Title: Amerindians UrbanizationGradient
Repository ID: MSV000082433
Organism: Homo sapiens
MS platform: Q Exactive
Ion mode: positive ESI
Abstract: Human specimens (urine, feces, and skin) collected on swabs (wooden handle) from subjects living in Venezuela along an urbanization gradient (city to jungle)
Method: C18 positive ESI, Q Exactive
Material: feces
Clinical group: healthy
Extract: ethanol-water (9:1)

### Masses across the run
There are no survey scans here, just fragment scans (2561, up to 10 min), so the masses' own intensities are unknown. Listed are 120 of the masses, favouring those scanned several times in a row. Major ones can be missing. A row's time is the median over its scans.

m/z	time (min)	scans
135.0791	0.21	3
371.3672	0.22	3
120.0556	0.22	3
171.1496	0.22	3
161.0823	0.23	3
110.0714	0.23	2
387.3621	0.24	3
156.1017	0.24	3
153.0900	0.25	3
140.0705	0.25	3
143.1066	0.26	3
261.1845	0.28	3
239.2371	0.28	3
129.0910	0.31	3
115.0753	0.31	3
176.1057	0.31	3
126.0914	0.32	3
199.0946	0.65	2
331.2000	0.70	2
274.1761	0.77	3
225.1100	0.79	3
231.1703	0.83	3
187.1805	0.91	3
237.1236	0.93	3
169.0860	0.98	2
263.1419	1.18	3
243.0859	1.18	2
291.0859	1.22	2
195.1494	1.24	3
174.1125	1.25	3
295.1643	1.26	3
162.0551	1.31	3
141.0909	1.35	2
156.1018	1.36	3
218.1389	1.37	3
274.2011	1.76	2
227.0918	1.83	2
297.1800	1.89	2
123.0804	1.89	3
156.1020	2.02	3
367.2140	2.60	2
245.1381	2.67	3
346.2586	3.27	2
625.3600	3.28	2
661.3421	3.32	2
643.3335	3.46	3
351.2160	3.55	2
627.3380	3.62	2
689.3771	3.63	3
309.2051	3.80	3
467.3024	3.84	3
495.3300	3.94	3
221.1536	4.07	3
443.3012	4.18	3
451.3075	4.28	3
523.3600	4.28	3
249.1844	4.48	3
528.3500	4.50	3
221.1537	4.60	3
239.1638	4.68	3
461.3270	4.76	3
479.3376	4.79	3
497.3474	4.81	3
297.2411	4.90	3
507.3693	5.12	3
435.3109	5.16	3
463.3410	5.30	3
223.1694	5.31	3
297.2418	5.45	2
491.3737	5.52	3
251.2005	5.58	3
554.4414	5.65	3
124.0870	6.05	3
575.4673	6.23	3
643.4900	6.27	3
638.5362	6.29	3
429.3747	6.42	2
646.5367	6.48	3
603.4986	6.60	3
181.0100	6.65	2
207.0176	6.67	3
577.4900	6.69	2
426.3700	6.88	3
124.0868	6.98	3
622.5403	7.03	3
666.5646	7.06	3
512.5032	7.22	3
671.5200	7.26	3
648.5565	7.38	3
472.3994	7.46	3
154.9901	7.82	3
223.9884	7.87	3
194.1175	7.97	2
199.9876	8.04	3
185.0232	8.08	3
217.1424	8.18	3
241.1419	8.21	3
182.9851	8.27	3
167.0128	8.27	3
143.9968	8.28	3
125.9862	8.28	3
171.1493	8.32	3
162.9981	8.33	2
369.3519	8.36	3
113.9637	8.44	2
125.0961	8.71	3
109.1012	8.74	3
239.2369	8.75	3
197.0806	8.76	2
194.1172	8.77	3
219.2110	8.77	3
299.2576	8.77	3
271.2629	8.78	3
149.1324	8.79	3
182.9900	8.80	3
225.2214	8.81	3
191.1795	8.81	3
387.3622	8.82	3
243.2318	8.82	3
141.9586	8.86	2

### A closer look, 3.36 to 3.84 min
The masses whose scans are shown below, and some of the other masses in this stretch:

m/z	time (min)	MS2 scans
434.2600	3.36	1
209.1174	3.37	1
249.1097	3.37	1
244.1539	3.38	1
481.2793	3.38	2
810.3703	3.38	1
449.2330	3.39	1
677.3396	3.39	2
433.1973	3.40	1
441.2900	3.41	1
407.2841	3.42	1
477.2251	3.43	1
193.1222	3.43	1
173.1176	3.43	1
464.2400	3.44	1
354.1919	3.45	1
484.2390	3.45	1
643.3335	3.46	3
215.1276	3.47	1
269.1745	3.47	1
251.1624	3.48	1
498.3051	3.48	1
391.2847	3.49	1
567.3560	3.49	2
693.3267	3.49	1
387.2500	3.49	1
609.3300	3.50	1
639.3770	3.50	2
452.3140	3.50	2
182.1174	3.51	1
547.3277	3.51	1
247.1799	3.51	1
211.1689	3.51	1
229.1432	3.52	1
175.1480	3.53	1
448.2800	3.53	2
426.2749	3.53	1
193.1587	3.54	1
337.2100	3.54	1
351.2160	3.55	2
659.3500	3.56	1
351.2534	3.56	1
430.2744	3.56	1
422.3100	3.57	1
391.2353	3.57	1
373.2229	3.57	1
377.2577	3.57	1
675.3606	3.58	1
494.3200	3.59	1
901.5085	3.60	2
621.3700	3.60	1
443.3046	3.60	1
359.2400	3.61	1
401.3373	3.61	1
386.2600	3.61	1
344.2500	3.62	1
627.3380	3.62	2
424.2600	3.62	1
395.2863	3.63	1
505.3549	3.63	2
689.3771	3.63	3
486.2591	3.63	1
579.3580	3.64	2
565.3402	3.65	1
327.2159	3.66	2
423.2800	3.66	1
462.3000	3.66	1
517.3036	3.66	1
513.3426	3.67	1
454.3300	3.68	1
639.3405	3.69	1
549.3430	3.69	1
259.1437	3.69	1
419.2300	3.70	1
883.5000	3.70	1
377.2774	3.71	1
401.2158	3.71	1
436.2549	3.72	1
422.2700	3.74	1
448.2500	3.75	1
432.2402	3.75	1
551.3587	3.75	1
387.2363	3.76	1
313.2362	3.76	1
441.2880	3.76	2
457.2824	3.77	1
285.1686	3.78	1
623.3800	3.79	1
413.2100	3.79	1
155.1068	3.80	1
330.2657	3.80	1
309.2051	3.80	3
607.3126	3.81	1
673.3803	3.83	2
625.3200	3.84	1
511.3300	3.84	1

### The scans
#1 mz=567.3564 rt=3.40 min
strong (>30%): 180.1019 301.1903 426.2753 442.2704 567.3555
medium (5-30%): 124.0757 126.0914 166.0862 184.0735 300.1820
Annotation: Tentative composition C32H47N4O5+. This scan alone may not settle the call.
Annotated peaks:
  124.0757 C7H10NO+
  126.0914 C7H12NO+
  166.0862 C9H12NO2+
  180.1019 C10H14NO2+
  300.1820 C15H26NO5+
  301.1903 C18H25N2O2+
  426.2753 C25H36N3O3+ (loss of C7H11NO2)
  442.2704 C25H36N3O4+ (loss of C7H11NO)
  567.3555 C32H47N4O5+ precursor

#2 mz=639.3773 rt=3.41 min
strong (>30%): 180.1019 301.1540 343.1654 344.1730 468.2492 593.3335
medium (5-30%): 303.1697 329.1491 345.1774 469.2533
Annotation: Tentative composition C35H51N4O7+. Likely class: Tetrapyrroles and derivatives.
Annotated peaks:
  180.1019 C10H14NO2+
  301.1540 C17H21N2O3+
  303.1697 C17H23N2O3+
  329.1491 C18H21N2O4+
  343.1654 C19H23N2O4+
  344.1730 C19H24N2O4+•
  468.2492 C26H34N3O5+ (loss of C9H17NO2)
  593.3335 C33H45N4O6+ (loss of C2H6O)

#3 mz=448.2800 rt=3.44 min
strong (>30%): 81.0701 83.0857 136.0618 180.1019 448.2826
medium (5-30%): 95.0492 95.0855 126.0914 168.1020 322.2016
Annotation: Fragments with one fitting formula: 95.0855 C7H11+, 83.0857 C6H11+, 81.0701 C6H9+.

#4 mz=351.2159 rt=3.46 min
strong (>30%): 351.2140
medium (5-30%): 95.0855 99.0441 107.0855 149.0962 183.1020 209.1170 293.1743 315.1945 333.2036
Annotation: The ion is C20H31O5+.
Annotated peaks:
  95.0855 C7H11+
  99.0441 C5H7O2+
  107.0855 C8H11+
  149.0962 C10H13O+
  183.1020 C10H15O3+ (loss of C10H16O2)
  209.1170 C12H17O3+ (loss of C8H14O2)
  293.1743 C17H25O4+ (loss of C3H6O)
  315.1945 C20H27O3+ (loss of 2 H2O)
  351.2140 C20H31O5+ precursor

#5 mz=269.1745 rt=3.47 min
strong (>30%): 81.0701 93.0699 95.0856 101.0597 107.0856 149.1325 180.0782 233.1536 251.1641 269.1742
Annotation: The ion is C15H25O4+.
Annotated peaks:
  81.0701 C6H9+ (loss of C9H16O4)
  93.0699 C7H9+ (loss of C8H16O4)
  95.0856 C7H11+ (loss of C8H14O4)
  101.0597 C5H9O2+ (loss of C10H16O2)
  107.0856 C8H11+ (loss of C7H14O4)
  149.1325 C11H17+ (loss of C4H8O4)
  180.0782 C10H12O3+•
  233.1536 C15H21O2+ (loss of 2 H2O)
  251.1641 C15H23O3+ (loss of H2O)
  269.1742 C15H25O4+ precursor

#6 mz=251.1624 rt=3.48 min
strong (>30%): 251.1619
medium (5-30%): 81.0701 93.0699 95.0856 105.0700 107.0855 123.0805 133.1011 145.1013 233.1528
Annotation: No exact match. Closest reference: 2-Methyl-6-methylidene-9-propan-2-yl-11-oxatricyclo[6.2.1.01,5]undecan-8-ol, C=C1CC2(O)OC3(CC2C(C)C)C(C)CCC13 ([M+H-H2O]+ 219.1743), shifted by +31.9898 (+O2). 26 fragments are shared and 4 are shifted. That gives C15H23O3+. Treat the relationship as a lead only.
Annotated peaks:
  81.0701 C6H9+ (loss of C9H14O3)
  93.0699 C7H9+ (loss of C8H14O3)
  95.0856 C7H11+ (loss of C8H12O3)
  105.0700 C8H9+ (loss of C7H14O3)
  107.0855 C8H11+ (loss of C7H12O3)
  123.0805 C8H11O+ (loss of C7H12O2)
  145.1013 C11H13+ (loss of C4H10O3)
  233.1528 C15H21O2+ (loss of H2O)
  251.1619 C15H23O3+ precursor

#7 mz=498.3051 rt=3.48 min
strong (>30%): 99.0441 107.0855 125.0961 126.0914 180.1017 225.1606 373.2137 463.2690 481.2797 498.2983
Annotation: Tentative formulas, best first: C26H44NO8+ 0.77. Under C26H44NO8+: assigned product ions: 481.2797 C26H41O8+, 463.2690 C26H39O7+, 180.1017 C10H14NO2+, 125.0961 C8H13O+, 107.0855 C8H11+, 99.0441 C5H7O2+. Mass differences fit NH3 to 481.2797, H2O + NH3 to 463.2690.

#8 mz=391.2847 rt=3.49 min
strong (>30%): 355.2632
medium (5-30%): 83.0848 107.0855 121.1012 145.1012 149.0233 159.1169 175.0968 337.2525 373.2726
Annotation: The ion is C24H39O4+.
Annotated peaks:
  83.0848 C6H11+
  107.0855 C8H11+
  145.1012 C11H13+
  149.0233 C8H5O3+
  159.1169 C12H15+
  175.0968 C8H15O4+
  337.2525 C24H33O+ (loss of 3 H2O)
  355.2632 C24H35O2+ (loss of 2 H2O)
  373.2726 C24H37O3+ (loss of H2O)

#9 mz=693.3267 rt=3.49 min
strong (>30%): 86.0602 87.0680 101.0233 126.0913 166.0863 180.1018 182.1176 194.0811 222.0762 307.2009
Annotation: Fragments with one fitting formula: 101.0233 C4H5O3+, 86.0602 C4H8NO+.

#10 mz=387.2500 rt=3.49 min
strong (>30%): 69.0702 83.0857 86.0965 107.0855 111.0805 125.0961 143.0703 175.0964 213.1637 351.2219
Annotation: Tentative formulas, best first: C19H35N2O6+ 0.10. Fragments with one fitting formula: 107.0855 C8H11+, 86.0965 C5H12N+, 83.0857 C6H11+, 69.0702 C5H9+.

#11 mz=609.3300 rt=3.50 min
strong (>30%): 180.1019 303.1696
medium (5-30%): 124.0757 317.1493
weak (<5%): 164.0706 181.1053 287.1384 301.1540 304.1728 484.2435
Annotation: Ion C33H45N4O7+, likely [M+H]+ of C33H44N4O7; structure open.
Annotated peaks:
  124.0757 C7H10NO+
  180.1019 C10H14NO2+
  303.1696 C17H23N2O3+
  317.1493 C17H21N2O4+

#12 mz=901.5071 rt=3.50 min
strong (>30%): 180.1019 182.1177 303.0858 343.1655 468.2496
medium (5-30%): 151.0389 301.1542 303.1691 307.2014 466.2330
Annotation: Unknown.

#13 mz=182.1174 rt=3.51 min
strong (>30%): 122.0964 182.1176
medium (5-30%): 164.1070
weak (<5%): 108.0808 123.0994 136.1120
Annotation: The ion is C10H16NO2+.
Annotated peaks:
  122.0964 C8H12N+ (loss of C2H4O2)
  164.1070 C10H14NO+ (loss of H2O)
  182.1176 C10H16NO2+ precursor

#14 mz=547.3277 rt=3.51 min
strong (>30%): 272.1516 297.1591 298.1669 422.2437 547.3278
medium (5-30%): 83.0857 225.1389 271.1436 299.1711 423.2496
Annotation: Ion C32H43N4O4+, likely [M+H]+ of C32H42N4O4; structure open. This scan alone may not settle the call.
Annotated peaks:
  83.0857 C6H11+
  225.1389 C15H17N2+
  271.1436 C16H19N2O2+
  272.1516 C16H20N2O2+•
  297.1591 C18H21N2O2+
  298.1669 C18H22N2O2+•
  422.2437 C25H32N3O3+ (loss of C7H11NO)
  547.3278 C32H43N4O4+ precursor

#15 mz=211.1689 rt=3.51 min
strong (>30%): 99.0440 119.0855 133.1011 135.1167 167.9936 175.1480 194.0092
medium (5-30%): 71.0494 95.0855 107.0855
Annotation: Ion C13H23O2+, likely [M+H]+ of C13H22O2; structure open.
Annotated peaks:
  71.0494 C4H7O+ (loss of C9H16O)
  95.0855 C7H11+ (loss of C6H12O2)
  99.0440 C5H7O2+ (loss of C8H16)
  107.0855 C8H11+ (loss of C5H12O2)
  175.1480 C13H19+ (loss of 2 H2O)

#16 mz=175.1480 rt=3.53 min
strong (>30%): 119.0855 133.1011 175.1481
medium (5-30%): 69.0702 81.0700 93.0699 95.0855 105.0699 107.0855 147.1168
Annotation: Appears at about the same time as scan 15, and together they fit one molecule, C13H22O2, as [M+H]+ there and [M+H-2H2O]+ here. That would make the ion C13H19+.
Annotated peaks:
  69.0702 C5H9+ (loss of C8H10)
  81.0700 C6H9+ (loss of C7H10)
  93.0699 C7H9+ (loss of C6H10)
  95.0855 C7H11+ (loss of C6H8)
  105.0699 C8H9+ (loss of C5H10)
  107.0855 C8H11+ (loss of C5H8)
  119.0855 C9H11+ (loss of C4H8)
  147.1168 C11H15+ (loss of C2H4)
  175.1481 C13H19+ precursor

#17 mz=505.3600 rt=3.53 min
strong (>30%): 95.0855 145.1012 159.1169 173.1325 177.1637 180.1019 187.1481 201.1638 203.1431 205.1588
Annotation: Tentative composition C29H49N2O5+. This scan alone may not settle the call.
Possible structures for C29H48N2O5 [M+H]+ (probability):
  CC(CCC(=O)NC(CCCN)C(=O)O)C1CCC2C3C(O)CC4CC(=O)CCC4(C)C3CCC12C (in silico) 0.10
  not listed 0.90
Annotated peaks:
  95.0855 C7H11+
  145.1012 C11H13+
  159.1169 C12H15+
  173.1325 C13H17+
  177.1637 C13H21+
  180.1019 C10H14NO2+
  187.1481 C14H19+
  201.1638 C15H21+
  203.1431 C14H19O+
  205.1588 C14H21O+

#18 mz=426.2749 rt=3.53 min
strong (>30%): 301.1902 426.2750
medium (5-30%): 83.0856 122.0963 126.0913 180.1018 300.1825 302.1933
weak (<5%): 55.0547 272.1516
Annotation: Tentative composition C25H36N3O3+.
Annotated peaks:
  55.0547 C4H7+
  83.0856 C6H11+
  122.0963 C8H12N+
  126.0913 C7H12NO+
  180.1018 C10H14NO2+
  301.1902 C18H25N2O2+ (loss of C7H11NO)
  426.2750 C25H36N3O3+ precursor

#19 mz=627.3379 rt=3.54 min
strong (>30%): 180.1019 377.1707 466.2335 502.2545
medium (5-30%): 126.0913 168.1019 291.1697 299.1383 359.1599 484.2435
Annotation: Ion C33H47N4O8+, likely [M+H]+ of C33H46N4O8; structure open. Likely class: Tetrapyrroles and derivatives.
Annotated peaks:
  126.0913 C7H12NO+
  168.1019 C9H14NO2+
  180.1019 C10H14NO2+
  291.1697 C16H23N2O3+
  299.1383 C17H19N2O3+
  359.1599 C19H23N2O5+
  377.1707 C19H25N2O6+
  466.2335 C26H32N3O5+ (loss of C7H15NO3)
  484.2435 C26H34N3O6+ (loss of C7H13NO2)
  502.2545 C26H36N3O7+ (loss of C7H11NO)

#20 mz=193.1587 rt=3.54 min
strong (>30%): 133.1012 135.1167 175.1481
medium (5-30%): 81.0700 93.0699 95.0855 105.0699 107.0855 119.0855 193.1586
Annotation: Elutes with scan 15, and the two masses fit one molecule, C13H22O2, as [M+H]+ there and [M+H-H2O]+ here. The ion is then C13H21O+.
Annotated peaks:
  81.0700 C6H9+ (loss of C7H12O)
  93.0699 C7H9+ (loss of C6H12O)
  95.0855 C7H11+ (loss of C6H10O)
  105.0699 C8H9+ (loss of C5H12O)
  107.0855 C8H11+ (loss of C5H10O)
  119.0855 C9H11+ (loss of C4H10O)
  175.1481 C13H19+ (loss of H2O)
  193.1586 C13H21O+ precursor

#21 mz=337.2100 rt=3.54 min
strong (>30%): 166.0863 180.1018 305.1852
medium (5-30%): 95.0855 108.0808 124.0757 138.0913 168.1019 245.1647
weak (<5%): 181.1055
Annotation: Tentative formulas, best first: C18H29N2O4+ 0.10. Mass differences fit CH4O to 305.1852. Fragments with one fitting formula: 108.0808 C7H10N+, 95.0855 C7H11+.

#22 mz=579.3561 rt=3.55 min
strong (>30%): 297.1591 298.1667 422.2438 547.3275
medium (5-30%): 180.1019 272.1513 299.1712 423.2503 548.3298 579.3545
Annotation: Tentative composition C33H47N4O5+.
Annotated peaks:
  180.1019 C10H14NO2+
  272.1513 C16H20N2O2+•
  297.1591 C18H21N2O2+
  298.1667 C15H24NO5+
  422.2438 C25H32N3O3+ (loss of C8H15NO2)
  423.2503 C27H35O4+ (loss of C6H12N4O)
  547.3275 C32H43N4O4+ (loss of CH4O)
  579.3545 C33H47N4O5+ precursor

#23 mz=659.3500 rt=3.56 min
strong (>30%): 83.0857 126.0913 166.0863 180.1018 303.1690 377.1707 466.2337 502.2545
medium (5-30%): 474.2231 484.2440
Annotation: Fragments with one fitting formula: 83.0857 C6H11+.

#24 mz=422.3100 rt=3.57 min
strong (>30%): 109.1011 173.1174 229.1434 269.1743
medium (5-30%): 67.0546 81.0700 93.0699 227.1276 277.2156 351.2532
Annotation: Tentatively the lipid MG 18:1;O3 (C21H40O7, [M+NH4]+).
Annotated peaks:
  67.0546 C5H7+
  81.0700 C6H9+
  93.0699 C7H9+
  109.1011 C8H13+
  173.1174 C9H17O3+
  227.1276 C12H19O4+
  229.1434 C12H21O4+
  277.2156 C18H29O2+
  351.2532 C21H35O4+

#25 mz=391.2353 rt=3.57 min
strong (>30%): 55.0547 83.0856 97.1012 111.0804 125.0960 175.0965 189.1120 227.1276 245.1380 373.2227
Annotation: Tentative composition C19H35O8+.
Annotated peaks:
  55.0547 C4H7+
  83.0856 C6H11+
  97.1012 C7H13+
  111.0804 C7H11O+
  125.0960 C8H13O+
  175.0965 C8H15O4+
  189.1120 C9H17O4+
  227.1276 C12H19O4+ (loss of C7H16O4)
  245.1380 C12H21O5+ (loss of C7H14O3)
  373.2227 C19H33O7+ (loss of H2O)

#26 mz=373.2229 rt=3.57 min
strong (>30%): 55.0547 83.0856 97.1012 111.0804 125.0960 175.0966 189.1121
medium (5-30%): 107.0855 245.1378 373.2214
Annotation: Tentative composition C19H33O7+.
Annotated peaks:
  55.0547 C4H7+
  83.0856 C6H11+
  97.1012 C7H13+
  107.0855 C8H11+
  111.0804 C7H11O+
  125.0960 C8H13O+
  175.0966 C8H15O4+ (loss of C11H18O3)
  189.1121 C9H17O4+ (loss of C10H16O3)
  245.1378 C12H21O5+ (loss of C7H12O2)
  373.2214 C19H33O7+ precursor

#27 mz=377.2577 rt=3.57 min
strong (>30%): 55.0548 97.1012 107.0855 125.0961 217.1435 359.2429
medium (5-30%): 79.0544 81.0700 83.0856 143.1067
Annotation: Fragments with one fitting formula: 107.0855 C8H11+, 97.1012 C7H13+, 83.0856 C6H11+, 81.0700 C6H9+, 79.0544 C6H7+, 55.0548 C4H7+.

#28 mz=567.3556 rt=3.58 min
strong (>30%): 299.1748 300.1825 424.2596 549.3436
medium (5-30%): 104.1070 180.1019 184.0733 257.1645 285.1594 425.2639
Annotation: Ion C32H47N4O5+, likely [M+H]+ of C32H46N4O5; structure open.
Annotated peaks:
  104.1070 C5H14NO+
  180.1019 C10H14NO2+
  257.1645 C16H21N2O+
  285.1594 C17H21N2O2+
  299.1748 C18H23N2O2+
  300.1825 C15H26NO5+
  424.2596 C25H34N3O3+ (loss of C7H13NO2)
  549.3436 C32H45N4O4+ (loss of H2O)

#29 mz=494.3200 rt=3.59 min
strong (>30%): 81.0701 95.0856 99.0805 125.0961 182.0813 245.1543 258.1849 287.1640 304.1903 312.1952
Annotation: Fragments with one fitting formula: 95.0856 C7H11+, 81.0701 C6H9+.

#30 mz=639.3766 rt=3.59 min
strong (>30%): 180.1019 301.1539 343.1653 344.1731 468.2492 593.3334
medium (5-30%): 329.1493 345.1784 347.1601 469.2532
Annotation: Tentative composition C35H51N4O7+. Likely class: Tetrapyrroles and derivatives.
Annotated peaks:
  180.1019 C10H14NO2+
  301.1539 C17H21N2O3+
  329.1493 C18H21N2O4+
  343.1653 C19H23N2O4+
  344.1731 C19H24N2O4+•
  347.1601 C18H23N2O5+
  468.2492 C26H34N3O5+ (loss of C9H17NO2)
  593.3334 C33H45N4O6+ (loss of C2H6O)

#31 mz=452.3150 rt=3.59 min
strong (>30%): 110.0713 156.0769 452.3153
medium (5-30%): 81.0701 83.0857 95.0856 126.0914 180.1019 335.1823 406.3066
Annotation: Tentative composition C24H42N3O5+. This scan alone may not settle the call.
Annotated peaks:
  81.0701 C6H9+
  83.0857 C6H11+
  95.0856 C7H11+
  110.0713 C5H8N3+
  126.0914 C7H12NO+
  156.0769 C6H10N3O2+
  180.1019 C10H14NO2+
  335.1823 C17H25N3O4+•
  406.3066 C23H40N3O3+ (loss of CH2O2)
  452.3153 C24H42N3O5+ precursor

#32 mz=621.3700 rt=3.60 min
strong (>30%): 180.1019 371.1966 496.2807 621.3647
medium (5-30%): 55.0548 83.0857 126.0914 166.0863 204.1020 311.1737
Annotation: Tentative composition C35H49N4O6+.
Annotated peaks:
  55.0548 C4H7+
  83.0857 C6H11+
  126.0914 C7H12NO+
  166.0863 C9H12NO2+
  180.1019 C10H14NO2+
  204.1020 C12H14NO2+
  311.1737 C19H23N2O2+
  371.1966 C21H27N2O4+
  496.2807 C28H38N3O5+ (loss of C7H11NO)
  621.3647 C35H49N4O6+ precursor

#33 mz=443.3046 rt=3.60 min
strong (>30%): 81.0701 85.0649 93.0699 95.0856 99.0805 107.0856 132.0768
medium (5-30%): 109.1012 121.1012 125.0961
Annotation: Fragments with one fitting formula: 109.1012 C8H13+, 107.0856 C8H11+, 95.0856 C7H11+, 93.0699 C7H9+, 81.0701 C6H9+.

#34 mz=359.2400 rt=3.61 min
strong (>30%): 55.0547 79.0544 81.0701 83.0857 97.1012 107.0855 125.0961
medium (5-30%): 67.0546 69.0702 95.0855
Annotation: Tentative composition C19H35O6+. This scan alone may not settle the call.
Annotated peaks:
  55.0547 C4H7+
  67.0546 C5H7+
  69.0702 C5H9+
  79.0544 C6H7+
  81.0701 C6H9+
  83.0857 C6H11+
  95.0855 C7H11+
  97.1012 C7H13+
  107.0855 C8H11+
  125.0961 C8H13O+

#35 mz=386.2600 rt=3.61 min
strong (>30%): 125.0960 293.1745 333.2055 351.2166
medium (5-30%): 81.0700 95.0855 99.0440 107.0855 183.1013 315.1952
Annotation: Fragments with one fitting formula: 107.0855 C8H11+, 95.0855 C7H11+, 81.0700 C6H9+.

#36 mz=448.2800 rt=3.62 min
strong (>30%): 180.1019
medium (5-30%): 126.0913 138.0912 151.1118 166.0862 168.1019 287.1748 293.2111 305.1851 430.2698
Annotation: Tentative composition C24H38N3O5+.
Annotated peaks:
  126.0913 C7H12NO+
  138.0912 C8H12NO+
  151.1118 C10H15O+
  166.0862 C9H12NO2+
  168.1019 C9H14NO2+
  180.1019 C10H14NO2+
  287.1748 C17H23N2O2+ (loss of C7H15NO3)
  293.2111 C18H29O3+ (loss of C6H9N3O2)
  305.1851 C17H25N2O3+ (loss of C7H13NO2)
  430.2698 C24H36N3O4+ (loss of H2O)

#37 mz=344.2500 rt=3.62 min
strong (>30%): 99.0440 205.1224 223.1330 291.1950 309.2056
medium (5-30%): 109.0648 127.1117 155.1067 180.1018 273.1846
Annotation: Unassigned.

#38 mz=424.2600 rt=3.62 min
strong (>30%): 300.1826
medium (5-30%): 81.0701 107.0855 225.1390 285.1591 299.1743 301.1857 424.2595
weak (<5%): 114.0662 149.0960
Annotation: Tentative formulas, best first: C25H34N3O3+ 0.24. Fragments with one fitting formula: 107.0855 C8H11+, 81.0701 C6H9+.

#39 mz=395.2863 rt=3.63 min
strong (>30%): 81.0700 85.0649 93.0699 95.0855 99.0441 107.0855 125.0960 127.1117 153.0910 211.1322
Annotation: Fragments with one fitting formula: 107.0855 C8H11+, 95.0855 C7H11+, 93.0699 C7H9+, 81.0700 C6H9+.

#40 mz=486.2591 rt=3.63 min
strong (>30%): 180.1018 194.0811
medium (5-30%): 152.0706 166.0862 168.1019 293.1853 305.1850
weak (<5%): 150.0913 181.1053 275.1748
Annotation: Ion C26H36N3O6+, likely [M+H]+ of C26H35N3O6; structure open.
Possible structures for C26H35N3O6 [M+H]+ (probability):
  CCC1C(=O)NC(Cc2[nH]c(Cc3[nH]c(C=O)c(C)c3CCC(=O)O)c(CCC(=O)O)c2C)C1C (in silico) 0.12
  not listed 0.88
Annotated peaks:
  152.0706 C8H10NO2+
  166.0862 C9H12NO2+
  168.1019 C9H14NO2+
  180.1018 C10H14NO2+
  194.0811 C10H12NO3+
  293.1853 C16H25N2O3+ (loss of C10H11NO3)
  305.1850 C17H25N2O3+ (loss of C9H11NO3)

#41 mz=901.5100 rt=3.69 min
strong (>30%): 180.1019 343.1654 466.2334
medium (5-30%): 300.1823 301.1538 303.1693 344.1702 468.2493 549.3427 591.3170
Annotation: No annotation.

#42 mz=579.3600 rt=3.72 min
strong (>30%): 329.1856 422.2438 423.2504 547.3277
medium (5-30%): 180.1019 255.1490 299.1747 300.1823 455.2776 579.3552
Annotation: Not annotated.

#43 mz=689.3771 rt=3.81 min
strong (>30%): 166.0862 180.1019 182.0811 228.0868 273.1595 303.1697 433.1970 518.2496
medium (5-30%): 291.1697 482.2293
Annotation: Unassigned.

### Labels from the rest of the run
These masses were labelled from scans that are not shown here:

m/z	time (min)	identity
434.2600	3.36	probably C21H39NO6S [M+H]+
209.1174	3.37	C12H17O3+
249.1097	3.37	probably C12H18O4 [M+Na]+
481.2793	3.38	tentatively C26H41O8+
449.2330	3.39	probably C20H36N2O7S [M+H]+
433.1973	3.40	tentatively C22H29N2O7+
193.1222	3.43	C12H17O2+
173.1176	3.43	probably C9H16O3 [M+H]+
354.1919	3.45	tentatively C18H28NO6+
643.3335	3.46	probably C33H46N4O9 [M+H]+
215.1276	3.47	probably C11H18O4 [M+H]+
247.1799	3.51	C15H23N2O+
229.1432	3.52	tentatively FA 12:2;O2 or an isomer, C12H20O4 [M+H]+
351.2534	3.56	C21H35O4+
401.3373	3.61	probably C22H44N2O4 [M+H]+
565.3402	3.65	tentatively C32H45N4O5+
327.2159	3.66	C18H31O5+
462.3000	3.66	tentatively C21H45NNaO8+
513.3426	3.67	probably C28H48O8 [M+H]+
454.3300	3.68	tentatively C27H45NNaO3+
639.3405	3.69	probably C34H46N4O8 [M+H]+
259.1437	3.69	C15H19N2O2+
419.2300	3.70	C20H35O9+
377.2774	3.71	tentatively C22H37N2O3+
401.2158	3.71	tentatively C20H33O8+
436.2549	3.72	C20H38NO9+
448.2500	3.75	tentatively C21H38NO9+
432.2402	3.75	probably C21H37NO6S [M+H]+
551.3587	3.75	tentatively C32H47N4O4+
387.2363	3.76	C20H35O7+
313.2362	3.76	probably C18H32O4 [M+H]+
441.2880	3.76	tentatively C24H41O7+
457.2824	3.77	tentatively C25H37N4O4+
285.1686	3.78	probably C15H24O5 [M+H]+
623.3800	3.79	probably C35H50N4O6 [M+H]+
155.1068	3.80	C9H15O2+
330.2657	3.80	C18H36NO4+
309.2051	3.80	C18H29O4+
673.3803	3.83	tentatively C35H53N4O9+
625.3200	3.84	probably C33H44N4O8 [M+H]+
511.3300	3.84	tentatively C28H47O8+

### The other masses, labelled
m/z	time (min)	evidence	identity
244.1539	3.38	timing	probably [M+NH4]+ of the molecule that gives 249.1097 (C12H18O4)
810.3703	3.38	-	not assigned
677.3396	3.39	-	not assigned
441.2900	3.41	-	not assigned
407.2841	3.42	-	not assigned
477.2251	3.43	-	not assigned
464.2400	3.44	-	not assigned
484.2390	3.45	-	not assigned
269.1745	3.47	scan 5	C15H25O4+
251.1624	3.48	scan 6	C15H23O3+
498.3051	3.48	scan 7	not assigned
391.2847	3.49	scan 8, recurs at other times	C24H39O4+ (perhaps background, or a peak's tail)
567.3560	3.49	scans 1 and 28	probably C32H46N4O5 [M+H]+
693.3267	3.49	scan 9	not assigned
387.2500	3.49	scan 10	not assigned
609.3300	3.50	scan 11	probably C33H44N4O7 [M+H]+
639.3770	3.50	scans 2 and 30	tentatively C35H51N4O7+
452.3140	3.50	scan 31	tentatively C24H42N3O5+
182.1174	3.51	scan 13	C10H16NO2+
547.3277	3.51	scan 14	probably C32H42N4O4 [M+H]+
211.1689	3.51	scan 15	probably C13H22O2 [M+H]+
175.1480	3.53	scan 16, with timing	probably [M+H-2H2O]+ of the molecule that gives 211.1689 (C13H22O2)
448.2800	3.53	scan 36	tentatively C24H38N3O5+
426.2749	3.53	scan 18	tentatively C25H36N3O3+
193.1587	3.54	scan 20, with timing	probably [M+H-H2O]+ of the molecule that gives 211.1689 (C13H22O2)
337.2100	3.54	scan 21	not assigned
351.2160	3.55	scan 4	C20H31O5+
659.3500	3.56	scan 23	not assigned
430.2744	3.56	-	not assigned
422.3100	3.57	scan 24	tentatively MG 18:1;O3, C21H40O7 [M+NH4]+
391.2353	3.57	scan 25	tentatively C19H35O8+
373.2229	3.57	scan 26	tentatively C19H33O7+
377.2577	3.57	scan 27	not assigned
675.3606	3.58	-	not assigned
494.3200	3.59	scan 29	not assigned
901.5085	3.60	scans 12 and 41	not assigned
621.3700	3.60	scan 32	tentatively C35H49N4O6+
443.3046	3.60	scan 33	not assigned
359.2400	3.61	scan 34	tentatively C19H35O6+
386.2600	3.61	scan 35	not assigned
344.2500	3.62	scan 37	not assigned
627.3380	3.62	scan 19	probably C33H46N4O8 [M+H]+
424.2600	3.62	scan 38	not assigned
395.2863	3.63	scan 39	not assigned
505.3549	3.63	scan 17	tentatively C29H49N2O5+
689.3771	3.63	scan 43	not assigned
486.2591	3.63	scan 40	probably C26H35N3O6 [M+H]+
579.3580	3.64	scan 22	tentatively C33H47N4O5+
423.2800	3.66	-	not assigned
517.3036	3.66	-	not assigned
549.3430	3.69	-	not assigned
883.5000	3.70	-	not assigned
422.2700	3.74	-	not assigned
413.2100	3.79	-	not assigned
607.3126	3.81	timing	probably [M+H-H2O]+ of the molecule that gives 625.3200 (C33H44N4O8)

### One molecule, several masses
- At 3.37 min, 2 masses probably come from one molecule, C12H18O4: 249.1097 [M+Na]+ and 244.1539 [M+NH4]+.
- At 3.51 min, 3 masses probably come from one molecule, C13H22O2: 211.1689 [M+H]+, 193.1587 [M+H-H2O]+ and 175.1480 [M+H-2H2O]+.
- At 3.84 min, 2 masses probably come from one molecule, C33H44N4O8: 625.3200 [M+H]+ and 607.3126 [M+H-H2O]+.